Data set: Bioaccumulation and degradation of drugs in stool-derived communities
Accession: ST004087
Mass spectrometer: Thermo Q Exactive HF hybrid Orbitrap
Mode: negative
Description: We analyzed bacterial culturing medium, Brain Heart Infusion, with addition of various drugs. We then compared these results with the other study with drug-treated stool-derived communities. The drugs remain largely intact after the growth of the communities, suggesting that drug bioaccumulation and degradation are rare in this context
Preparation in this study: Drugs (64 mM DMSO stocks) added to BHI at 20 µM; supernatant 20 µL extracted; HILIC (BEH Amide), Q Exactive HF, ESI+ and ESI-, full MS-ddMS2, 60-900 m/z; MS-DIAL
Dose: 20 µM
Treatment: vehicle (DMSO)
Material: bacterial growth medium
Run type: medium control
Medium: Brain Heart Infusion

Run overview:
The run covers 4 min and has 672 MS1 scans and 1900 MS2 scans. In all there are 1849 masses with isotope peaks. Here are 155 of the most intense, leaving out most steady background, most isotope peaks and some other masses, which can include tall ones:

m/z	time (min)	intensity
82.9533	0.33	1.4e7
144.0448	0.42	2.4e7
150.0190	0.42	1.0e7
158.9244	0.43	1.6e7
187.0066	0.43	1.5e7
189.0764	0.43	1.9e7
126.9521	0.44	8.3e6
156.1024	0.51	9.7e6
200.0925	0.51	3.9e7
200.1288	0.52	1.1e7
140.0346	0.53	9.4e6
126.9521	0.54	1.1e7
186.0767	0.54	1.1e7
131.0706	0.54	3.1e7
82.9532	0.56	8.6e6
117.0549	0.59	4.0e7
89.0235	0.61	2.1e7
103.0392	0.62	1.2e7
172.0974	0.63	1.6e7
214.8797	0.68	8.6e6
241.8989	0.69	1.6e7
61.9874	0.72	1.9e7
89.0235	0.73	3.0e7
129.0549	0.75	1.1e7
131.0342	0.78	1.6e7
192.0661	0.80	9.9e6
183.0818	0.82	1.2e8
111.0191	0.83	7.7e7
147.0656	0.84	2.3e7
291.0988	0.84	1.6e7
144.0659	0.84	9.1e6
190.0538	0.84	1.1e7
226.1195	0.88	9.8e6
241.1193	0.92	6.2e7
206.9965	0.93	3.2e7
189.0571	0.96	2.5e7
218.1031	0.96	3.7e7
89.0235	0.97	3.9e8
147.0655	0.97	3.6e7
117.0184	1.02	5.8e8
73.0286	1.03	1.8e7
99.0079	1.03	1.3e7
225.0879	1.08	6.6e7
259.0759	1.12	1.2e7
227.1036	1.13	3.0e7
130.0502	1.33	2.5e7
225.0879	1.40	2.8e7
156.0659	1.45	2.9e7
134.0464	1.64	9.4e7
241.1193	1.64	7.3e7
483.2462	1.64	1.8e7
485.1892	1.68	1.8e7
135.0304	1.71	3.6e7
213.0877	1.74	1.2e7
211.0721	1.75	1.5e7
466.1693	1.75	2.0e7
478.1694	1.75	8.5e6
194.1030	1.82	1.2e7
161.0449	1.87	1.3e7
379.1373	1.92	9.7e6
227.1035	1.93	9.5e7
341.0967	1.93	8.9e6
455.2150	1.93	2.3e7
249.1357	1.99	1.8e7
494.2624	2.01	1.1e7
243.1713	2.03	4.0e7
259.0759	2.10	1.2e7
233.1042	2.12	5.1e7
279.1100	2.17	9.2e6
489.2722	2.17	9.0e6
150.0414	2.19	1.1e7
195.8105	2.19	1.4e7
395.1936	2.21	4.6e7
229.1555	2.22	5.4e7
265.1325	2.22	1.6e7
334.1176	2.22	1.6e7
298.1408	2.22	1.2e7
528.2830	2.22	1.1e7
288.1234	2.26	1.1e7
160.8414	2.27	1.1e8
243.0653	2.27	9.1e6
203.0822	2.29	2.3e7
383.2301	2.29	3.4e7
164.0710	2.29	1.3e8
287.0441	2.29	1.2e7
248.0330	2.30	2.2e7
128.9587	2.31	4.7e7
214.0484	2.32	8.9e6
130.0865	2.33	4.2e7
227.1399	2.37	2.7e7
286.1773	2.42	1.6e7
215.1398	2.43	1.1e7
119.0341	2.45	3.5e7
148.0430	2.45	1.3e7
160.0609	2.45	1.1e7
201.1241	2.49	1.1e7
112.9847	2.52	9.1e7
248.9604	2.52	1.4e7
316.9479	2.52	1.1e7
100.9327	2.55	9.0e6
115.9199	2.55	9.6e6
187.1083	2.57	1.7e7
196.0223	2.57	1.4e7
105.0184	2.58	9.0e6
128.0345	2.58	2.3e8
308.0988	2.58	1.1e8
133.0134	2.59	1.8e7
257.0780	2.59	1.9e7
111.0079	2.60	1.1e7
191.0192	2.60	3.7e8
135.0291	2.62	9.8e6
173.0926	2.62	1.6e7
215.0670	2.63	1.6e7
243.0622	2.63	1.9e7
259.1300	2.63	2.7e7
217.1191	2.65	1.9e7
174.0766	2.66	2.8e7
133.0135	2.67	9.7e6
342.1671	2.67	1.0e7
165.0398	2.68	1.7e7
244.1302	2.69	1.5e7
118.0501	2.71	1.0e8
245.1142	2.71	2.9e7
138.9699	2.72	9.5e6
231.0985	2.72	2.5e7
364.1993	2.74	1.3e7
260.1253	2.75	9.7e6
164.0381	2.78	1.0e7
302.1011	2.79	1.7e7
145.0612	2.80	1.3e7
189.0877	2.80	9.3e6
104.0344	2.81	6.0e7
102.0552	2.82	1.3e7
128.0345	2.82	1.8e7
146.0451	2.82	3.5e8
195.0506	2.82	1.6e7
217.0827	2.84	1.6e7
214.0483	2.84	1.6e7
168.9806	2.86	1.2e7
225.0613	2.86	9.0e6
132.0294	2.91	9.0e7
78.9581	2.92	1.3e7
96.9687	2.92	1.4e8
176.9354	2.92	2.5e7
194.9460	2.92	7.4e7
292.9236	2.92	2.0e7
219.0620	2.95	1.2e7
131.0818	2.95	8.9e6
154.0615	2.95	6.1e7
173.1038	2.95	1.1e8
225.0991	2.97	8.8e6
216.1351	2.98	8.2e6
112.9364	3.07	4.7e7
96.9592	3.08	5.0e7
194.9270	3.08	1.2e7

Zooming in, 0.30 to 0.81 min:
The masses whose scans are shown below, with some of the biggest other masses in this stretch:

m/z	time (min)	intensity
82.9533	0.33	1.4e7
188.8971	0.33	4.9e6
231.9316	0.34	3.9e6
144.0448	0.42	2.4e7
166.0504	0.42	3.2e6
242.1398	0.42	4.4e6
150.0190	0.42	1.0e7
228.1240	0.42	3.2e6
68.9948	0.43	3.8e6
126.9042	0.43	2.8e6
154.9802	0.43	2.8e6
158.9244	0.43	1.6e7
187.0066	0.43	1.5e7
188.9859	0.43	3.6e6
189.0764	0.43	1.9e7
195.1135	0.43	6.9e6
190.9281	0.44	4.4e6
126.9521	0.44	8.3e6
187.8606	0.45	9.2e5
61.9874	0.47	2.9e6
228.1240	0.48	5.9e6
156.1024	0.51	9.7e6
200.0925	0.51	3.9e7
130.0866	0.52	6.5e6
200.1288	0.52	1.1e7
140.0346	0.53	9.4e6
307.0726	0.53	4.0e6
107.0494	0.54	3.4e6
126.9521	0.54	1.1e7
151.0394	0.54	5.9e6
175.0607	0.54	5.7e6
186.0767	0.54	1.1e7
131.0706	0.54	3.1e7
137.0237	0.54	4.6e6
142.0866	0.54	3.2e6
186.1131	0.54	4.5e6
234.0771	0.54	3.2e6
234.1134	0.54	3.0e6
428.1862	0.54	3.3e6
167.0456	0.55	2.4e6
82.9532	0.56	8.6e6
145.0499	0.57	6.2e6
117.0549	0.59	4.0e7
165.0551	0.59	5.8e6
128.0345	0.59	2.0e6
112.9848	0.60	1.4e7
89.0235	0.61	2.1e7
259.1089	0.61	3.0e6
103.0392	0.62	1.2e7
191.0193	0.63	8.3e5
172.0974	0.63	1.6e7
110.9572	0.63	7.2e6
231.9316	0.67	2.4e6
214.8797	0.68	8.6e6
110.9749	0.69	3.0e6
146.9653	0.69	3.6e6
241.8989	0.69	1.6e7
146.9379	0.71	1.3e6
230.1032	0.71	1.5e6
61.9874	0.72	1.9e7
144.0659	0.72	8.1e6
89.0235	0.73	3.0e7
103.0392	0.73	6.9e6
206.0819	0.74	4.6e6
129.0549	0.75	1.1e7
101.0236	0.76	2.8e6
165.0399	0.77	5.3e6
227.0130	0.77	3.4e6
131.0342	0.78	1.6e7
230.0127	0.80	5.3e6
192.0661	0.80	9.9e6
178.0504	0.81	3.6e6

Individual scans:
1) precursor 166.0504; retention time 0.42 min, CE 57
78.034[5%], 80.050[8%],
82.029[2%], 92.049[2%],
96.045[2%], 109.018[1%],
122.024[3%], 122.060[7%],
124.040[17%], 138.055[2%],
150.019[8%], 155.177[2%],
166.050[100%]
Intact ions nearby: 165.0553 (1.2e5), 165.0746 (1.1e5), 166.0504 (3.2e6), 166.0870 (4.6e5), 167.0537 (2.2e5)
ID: Ion C8H8NO3-, likely [M-H]- of C8H9NO3; structure open. Estimated probability 0.98.
Peak formulas, by exact mass: 166.050 = precursor; 150.019 = C7H4NO3- loss of CH4; 138.055 = C7H8NO2- loss of CO; 124.040 = C6H6NO2- loss of C2H2O; 122.060 = C7H8NO- loss of CO2; 122.024 = C6H4NO2- loss of C2H4O; 96.045 = C5H6NO- loss of C3H2O2; 92.049 = C6H6N- loss of C2H2O3; 82.029 = C4H4NO- loss of C4H4O2; 80.050 = C5H6N- loss of C3H2O3; 78.034 = C5H4N- loss of C3H4O3

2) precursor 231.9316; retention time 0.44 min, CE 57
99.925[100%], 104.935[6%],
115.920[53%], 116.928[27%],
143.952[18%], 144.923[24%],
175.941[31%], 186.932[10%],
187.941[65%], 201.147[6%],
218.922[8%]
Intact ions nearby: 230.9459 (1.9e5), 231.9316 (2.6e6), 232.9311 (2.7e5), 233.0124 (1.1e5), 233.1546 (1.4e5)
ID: Likely inorganic or metal-containing ion. Estimated probability 0.80.

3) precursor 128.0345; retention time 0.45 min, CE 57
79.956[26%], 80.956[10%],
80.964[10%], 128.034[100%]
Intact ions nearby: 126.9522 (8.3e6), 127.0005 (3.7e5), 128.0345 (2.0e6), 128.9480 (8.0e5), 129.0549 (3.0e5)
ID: Best ion formula, uncertain: C5H6NO3-.

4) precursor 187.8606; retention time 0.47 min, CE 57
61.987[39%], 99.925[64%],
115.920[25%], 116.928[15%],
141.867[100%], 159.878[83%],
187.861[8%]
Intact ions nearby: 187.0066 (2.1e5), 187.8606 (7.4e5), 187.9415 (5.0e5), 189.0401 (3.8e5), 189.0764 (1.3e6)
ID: Likely inorganic or metal-containing ion. Estimated probability 0.80.

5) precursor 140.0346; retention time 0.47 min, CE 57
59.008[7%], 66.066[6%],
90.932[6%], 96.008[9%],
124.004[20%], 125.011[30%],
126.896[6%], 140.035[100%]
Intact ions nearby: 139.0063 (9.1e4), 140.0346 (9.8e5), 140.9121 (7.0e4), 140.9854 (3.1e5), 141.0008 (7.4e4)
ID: Ion C6H6NO3-, likely [M-H]- of C6H7NO3; structure open. Estimated probability 0.74.
Peak formulas, by exact mass: 140.035 = precursor; 96.008 = C4H2NO2- loss of C2H4O

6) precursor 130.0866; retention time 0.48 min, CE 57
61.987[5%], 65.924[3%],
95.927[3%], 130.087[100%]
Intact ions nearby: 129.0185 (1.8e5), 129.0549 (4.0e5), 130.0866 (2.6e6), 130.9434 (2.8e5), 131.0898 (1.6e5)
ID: Best ion formula, uncertain: C6H12NO2-.

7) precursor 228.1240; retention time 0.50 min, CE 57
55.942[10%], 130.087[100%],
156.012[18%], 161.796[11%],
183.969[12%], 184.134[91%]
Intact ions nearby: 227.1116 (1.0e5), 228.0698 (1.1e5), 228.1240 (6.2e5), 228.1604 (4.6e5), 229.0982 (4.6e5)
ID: Best ion formula, uncertain: C11H18NO4-. Estimated probability 0.78.
Peak formulas, by exact mass: 184.134 = C10H18NO2- loss of CO2; 130.087 = C6H12NO2- loss of C5H6O2

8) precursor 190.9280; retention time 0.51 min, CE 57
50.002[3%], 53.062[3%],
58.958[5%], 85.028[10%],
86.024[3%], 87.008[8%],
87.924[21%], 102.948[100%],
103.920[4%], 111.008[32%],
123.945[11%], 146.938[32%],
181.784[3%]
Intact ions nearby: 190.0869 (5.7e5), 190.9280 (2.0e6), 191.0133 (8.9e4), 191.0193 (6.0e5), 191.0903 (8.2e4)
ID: Likely inorganic or metal-containing ion. Estimated probability 0.80.

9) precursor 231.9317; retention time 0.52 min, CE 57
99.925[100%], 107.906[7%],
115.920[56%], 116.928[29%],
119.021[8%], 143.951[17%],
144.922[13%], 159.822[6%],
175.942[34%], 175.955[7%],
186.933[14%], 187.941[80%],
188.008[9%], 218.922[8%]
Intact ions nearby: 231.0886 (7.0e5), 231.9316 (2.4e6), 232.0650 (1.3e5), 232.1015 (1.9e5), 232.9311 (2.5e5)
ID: Likely inorganic or metal-containing ion. Estimated probability 0.80.

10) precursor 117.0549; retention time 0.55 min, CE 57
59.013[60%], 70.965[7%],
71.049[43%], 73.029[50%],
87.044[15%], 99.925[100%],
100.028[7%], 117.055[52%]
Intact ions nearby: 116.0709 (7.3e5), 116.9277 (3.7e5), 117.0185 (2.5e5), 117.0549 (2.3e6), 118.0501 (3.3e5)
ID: Ion formula C5H9O3-; adduct and structure open. Estimated probability 0.99.
Peak formulas, by exact mass: 117.055 = precursor; 87.044 = C4H7O2- loss of CH2O; 73.029 = C3H5O2- loss of C2H4O; 71.049 = C4H7O- loss of CH2O2; 59.013 = C2H3O2- loss of C3H6O

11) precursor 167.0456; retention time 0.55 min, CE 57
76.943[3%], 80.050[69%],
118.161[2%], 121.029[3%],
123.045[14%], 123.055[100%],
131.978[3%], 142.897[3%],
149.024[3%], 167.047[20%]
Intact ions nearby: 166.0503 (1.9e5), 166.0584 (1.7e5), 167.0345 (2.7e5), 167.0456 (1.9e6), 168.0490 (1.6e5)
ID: Ion C7H7N2O3-, likely [M-H]- of C7H8N2O3; structure open. Estimated probability 0.98.
Peak formulas, by exact mass: 123.055 = C6H7N2O- loss of CO2; 80.050 = C5H6N- loss of C2HNO3

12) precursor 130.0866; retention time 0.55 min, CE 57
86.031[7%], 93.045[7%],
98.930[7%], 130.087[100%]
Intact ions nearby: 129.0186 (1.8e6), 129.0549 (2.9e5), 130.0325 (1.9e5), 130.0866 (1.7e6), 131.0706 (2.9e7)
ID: Best ion formula, uncertain: C6H12NO2-.

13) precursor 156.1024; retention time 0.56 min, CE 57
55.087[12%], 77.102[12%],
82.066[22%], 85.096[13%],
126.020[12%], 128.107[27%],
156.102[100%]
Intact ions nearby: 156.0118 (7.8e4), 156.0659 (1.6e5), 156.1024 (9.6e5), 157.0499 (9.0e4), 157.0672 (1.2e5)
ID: Best ion formula, uncertain: C8H14NO2-. This scan alone may not settle the call.

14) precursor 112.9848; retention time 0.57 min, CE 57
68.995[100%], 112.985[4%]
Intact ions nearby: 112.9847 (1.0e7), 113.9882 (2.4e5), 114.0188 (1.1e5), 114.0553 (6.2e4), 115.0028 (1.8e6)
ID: [M-H]- of C2HF3O2, probably Trifluoroacetic acid, O=C(O)C(F)(F)F. Estimated probability 0.78. Likely class: Carboxylic acids and derivatives. This scan alone may not settle the call.
Chance of each structure for C2HF3O2 [M-H]-: Trifluoroacetic acid, O=C(O)C(F)(F)F, p=78%; not listed, p=22%
Peak formulas, by exact mass: 112.985 = precursor; 68.995 = CF3- loss of CO2

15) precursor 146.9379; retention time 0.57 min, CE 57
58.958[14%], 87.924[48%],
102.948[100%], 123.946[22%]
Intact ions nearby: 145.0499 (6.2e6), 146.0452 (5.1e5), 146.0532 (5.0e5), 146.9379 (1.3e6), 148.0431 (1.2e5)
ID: Likely inorganic or metal-containing ion. Estimated probability 0.80.

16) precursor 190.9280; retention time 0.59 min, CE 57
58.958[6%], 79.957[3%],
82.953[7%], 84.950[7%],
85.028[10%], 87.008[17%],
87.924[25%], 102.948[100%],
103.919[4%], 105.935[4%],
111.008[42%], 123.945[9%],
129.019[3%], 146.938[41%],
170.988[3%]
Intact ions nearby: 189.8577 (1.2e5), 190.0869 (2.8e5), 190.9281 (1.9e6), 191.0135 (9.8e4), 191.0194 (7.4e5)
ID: Likely inorganic or metal-containing ion. Estimated probability 0.80.

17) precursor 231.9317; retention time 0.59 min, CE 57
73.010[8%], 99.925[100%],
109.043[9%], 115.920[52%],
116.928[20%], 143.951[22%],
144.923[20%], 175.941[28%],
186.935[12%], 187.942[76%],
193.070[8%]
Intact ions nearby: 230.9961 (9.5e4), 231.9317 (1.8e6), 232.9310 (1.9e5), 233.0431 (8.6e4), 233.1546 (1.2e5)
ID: Likely inorganic or metal-containing ion. Estimated probability 0.80.

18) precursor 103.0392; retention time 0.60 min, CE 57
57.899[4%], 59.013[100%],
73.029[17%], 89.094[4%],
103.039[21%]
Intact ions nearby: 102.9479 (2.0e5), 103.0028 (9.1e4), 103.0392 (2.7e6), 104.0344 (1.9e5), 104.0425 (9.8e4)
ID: Best ion formula, uncertain: C4H7O3-. Estimated probability 0.85.
Peak formulas, by exact mass: 103.039 = precursor; 73.029 = C3H5O2- loss of CH2O; 59.013 = C2H3O2- loss of C2H4O

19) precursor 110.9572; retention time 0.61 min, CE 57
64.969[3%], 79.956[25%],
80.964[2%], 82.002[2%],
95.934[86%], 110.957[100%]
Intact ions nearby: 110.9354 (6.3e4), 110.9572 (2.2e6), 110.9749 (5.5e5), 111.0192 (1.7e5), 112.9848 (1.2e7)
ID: Tentatively (sulfanylsulfonyl)methane, CS(=O)(=O)S (CH4O2S2, [M-H]-). Estimated probability 0.53.
Chance of each structure for CH4O2S2 [M-H]-: (sulfanylsulfonyl)methane, CS(=O)(=O)S, p=53%; sulfinosulfanylmethane, CSS(=O)O, p=14%; not listed, p=33%

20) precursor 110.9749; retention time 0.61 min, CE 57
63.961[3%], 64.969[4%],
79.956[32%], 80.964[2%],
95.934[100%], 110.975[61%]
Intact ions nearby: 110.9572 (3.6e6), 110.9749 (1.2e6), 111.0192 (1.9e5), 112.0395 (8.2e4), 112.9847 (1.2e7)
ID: Likely inorganic or metal-containing ion. Estimated probability 0.80. The spectrum may be mixed.

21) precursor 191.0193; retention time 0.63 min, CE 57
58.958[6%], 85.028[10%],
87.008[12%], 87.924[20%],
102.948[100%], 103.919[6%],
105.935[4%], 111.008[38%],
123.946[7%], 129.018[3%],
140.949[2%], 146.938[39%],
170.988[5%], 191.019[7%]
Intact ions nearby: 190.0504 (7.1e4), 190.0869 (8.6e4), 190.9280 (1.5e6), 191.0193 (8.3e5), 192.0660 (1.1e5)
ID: Ion formula C6H7O7-; adduct and structure open. Some main peaks are unassigned, so the spectrum may be mixed. The spectrum may be mixed.

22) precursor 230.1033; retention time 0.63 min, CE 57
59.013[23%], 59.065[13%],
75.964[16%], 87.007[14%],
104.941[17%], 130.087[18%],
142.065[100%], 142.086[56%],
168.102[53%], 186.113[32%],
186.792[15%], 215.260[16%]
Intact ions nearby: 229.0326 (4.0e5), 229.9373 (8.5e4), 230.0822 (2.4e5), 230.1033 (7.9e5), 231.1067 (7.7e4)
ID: Ion C10H16NO5-, likely [M-H]- of C10H17NO5; structure open. Estimated probability 0.72.
Peak formulas, by exact mass: 186.113 = C9H16NO3- loss of CO2; 168.102 = C9H14NO2- loss of CH2O3; 142.086 = C7H12NO2- loss of C3H4O3; 130.087 = C6H12NO2-; 87.007 = C3H3O3-; 59.013 = C2H3O2-

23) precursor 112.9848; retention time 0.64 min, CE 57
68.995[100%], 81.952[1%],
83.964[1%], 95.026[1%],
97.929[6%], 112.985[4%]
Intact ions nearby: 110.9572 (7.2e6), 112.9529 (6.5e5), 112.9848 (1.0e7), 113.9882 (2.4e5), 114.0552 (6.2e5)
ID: [M-H]- of C2HF3O2, probably Trifluoroacetic acid, O=C(O)C(F)(F)F. Estimated probability 0.82. Likely class: Carboxylic acids and derivatives.
Chance of each structure for C2HF3O2 [M-H]-: Trifluoroacetic acid, O=C(O)C(F)(F)F, p=82%; not listed, p=18%
Peak formulas, by exact mass: 112.985 = precursor; 68.995 = CF3- loss of CO2

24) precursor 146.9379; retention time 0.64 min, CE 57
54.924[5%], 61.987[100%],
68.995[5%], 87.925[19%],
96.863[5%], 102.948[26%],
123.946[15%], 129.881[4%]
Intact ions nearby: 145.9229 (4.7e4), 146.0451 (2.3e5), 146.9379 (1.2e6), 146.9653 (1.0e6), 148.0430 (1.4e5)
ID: Likely inorganic or metal-containing ion. Estimated probability 0.80.

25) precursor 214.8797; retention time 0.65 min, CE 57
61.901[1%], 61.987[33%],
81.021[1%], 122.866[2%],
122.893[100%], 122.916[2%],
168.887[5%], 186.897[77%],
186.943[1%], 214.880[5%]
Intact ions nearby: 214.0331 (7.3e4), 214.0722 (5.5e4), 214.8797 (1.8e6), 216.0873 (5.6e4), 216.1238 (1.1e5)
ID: Likely inorganic or metal-containing ion. Estimated probability 0.80.

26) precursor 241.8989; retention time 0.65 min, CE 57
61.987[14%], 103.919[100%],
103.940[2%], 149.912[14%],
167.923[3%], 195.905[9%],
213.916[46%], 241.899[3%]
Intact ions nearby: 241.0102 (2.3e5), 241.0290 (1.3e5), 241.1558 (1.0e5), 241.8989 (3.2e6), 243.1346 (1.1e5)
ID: Likely inorganic or metal-containing ion. Estimated probability 0.80.

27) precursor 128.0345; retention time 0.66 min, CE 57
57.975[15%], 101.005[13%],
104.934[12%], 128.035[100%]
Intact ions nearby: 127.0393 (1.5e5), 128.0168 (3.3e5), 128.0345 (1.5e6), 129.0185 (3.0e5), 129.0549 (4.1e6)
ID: Best ion formula, uncertain: C5H6NO3-. This scan alone may not settle the call.

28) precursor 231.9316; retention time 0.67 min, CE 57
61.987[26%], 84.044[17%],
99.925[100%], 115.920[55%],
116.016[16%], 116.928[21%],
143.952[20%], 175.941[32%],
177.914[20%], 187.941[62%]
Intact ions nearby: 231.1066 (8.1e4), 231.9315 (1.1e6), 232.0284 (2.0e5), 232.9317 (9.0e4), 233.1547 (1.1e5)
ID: Likely inorganic or metal-containing ion. Estimated probability 0.80.

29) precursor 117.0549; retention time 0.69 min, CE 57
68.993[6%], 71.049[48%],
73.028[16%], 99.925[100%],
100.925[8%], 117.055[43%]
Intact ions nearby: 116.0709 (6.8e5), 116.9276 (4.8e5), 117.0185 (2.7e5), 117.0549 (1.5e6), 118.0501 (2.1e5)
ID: Ion formula C5H9O3-; adduct and structure open.

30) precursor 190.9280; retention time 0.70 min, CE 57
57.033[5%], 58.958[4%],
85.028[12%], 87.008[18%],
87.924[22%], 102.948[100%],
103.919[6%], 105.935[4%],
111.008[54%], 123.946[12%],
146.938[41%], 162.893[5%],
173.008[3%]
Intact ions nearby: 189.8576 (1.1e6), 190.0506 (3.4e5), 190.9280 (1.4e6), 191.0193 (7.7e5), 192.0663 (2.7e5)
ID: Likely inorganic or metal-containing ion. Estimated probability 0.80.

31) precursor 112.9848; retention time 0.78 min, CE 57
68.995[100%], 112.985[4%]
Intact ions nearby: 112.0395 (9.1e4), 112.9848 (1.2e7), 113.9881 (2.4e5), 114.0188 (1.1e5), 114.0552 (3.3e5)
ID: [M-H]- of C2HF3O2, probably Trifluoroacetic acid, O=C(O)C(F)(F)F. This scan alone may not settle the call. Estimated probability 0.78.
Chance of each structure for C2HF3O2 [M-H]-: Trifluoroacetic acid, O=C(O)C(F)(F)F, p=78%; not listed, p=22%
Peak formulas, by exact mass: 112.985 = precursor; 68.995 = CF3- loss of CO2

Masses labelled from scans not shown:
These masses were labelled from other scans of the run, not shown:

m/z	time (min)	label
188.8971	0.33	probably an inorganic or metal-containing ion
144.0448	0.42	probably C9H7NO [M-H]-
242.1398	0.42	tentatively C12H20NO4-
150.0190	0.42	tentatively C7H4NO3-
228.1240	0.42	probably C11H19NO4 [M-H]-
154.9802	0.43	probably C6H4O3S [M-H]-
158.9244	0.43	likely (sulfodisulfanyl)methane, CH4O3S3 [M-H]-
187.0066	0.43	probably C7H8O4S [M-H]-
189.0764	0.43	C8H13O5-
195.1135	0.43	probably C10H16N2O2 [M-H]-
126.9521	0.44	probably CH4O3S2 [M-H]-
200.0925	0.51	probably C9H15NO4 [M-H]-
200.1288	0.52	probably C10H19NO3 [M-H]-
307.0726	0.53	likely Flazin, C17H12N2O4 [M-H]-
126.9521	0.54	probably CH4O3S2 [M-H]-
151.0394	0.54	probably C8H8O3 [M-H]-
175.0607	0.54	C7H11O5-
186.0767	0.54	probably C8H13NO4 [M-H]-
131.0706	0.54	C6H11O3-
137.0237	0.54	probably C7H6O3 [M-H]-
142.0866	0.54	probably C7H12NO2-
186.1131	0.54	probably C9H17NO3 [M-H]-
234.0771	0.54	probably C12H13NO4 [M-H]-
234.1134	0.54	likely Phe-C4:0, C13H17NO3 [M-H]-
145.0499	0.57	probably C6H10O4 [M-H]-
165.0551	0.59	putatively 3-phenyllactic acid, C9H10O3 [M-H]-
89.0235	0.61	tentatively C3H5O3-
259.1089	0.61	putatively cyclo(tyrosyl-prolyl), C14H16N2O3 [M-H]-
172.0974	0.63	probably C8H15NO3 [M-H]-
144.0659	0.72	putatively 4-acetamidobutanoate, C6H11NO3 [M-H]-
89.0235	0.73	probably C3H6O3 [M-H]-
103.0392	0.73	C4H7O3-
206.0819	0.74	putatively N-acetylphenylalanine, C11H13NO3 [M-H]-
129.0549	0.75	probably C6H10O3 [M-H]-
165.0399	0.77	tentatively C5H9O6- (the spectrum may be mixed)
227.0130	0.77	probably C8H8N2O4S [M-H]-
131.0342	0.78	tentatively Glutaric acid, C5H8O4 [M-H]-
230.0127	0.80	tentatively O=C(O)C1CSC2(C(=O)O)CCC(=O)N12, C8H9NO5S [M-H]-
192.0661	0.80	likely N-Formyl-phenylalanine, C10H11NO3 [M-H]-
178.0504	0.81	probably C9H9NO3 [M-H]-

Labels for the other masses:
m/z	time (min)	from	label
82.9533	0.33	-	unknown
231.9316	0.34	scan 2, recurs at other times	probably an inorganic or metal-containing ion (perhaps background, or a peak's tail)
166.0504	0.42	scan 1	probably C8H9NO3 [M-H]-
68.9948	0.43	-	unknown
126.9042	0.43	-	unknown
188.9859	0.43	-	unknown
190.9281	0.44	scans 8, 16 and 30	probably an inorganic or metal-containing ion
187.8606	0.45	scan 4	probably an inorganic or metal-containing ion
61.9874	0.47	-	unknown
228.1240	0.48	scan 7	tentatively C11H18NO4-
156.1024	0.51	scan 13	tentatively C8H14NO2-
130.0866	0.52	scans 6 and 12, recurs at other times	tentatively C6H12NO2- (perhaps background, or a peak's tail)
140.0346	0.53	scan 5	probably C6H7NO3 [M-H]-
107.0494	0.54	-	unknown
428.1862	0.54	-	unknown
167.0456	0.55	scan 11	probably C7H8N2O3 [M-H]-
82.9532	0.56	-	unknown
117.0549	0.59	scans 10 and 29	C5H9O3-
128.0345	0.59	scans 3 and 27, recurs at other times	tentatively C5H6NO3- (perhaps background, or a peak's tail)
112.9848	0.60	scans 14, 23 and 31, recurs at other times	likely Trifluoroacetic acid, C2HF3O2 [M-H]-, usually a lab contaminant (perhaps background, or a peak's tail)
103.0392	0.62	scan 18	tentatively C4H7O3-
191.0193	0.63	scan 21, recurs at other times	probably C6H7O7- (the spectrum may be mixed) (perhaps background, or a peak's tail)
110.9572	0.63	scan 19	tentatively (sulfanylsulfonyl)methane, CH4O2S2 [M-H]-
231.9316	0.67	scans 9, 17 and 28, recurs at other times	probably an inorganic or metal-containing ion (perhaps background, or a peak's tail)
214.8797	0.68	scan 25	probably an inorganic or metal-containing ion
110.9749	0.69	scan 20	probably an inorganic or metal-containing ion
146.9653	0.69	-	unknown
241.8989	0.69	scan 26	probably an inorganic or metal-containing ion
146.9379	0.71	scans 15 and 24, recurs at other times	probably an inorganic or metal-containing ion (perhaps background, or a peak's tail)
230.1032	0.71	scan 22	probably C10H17NO5 [M-H]-
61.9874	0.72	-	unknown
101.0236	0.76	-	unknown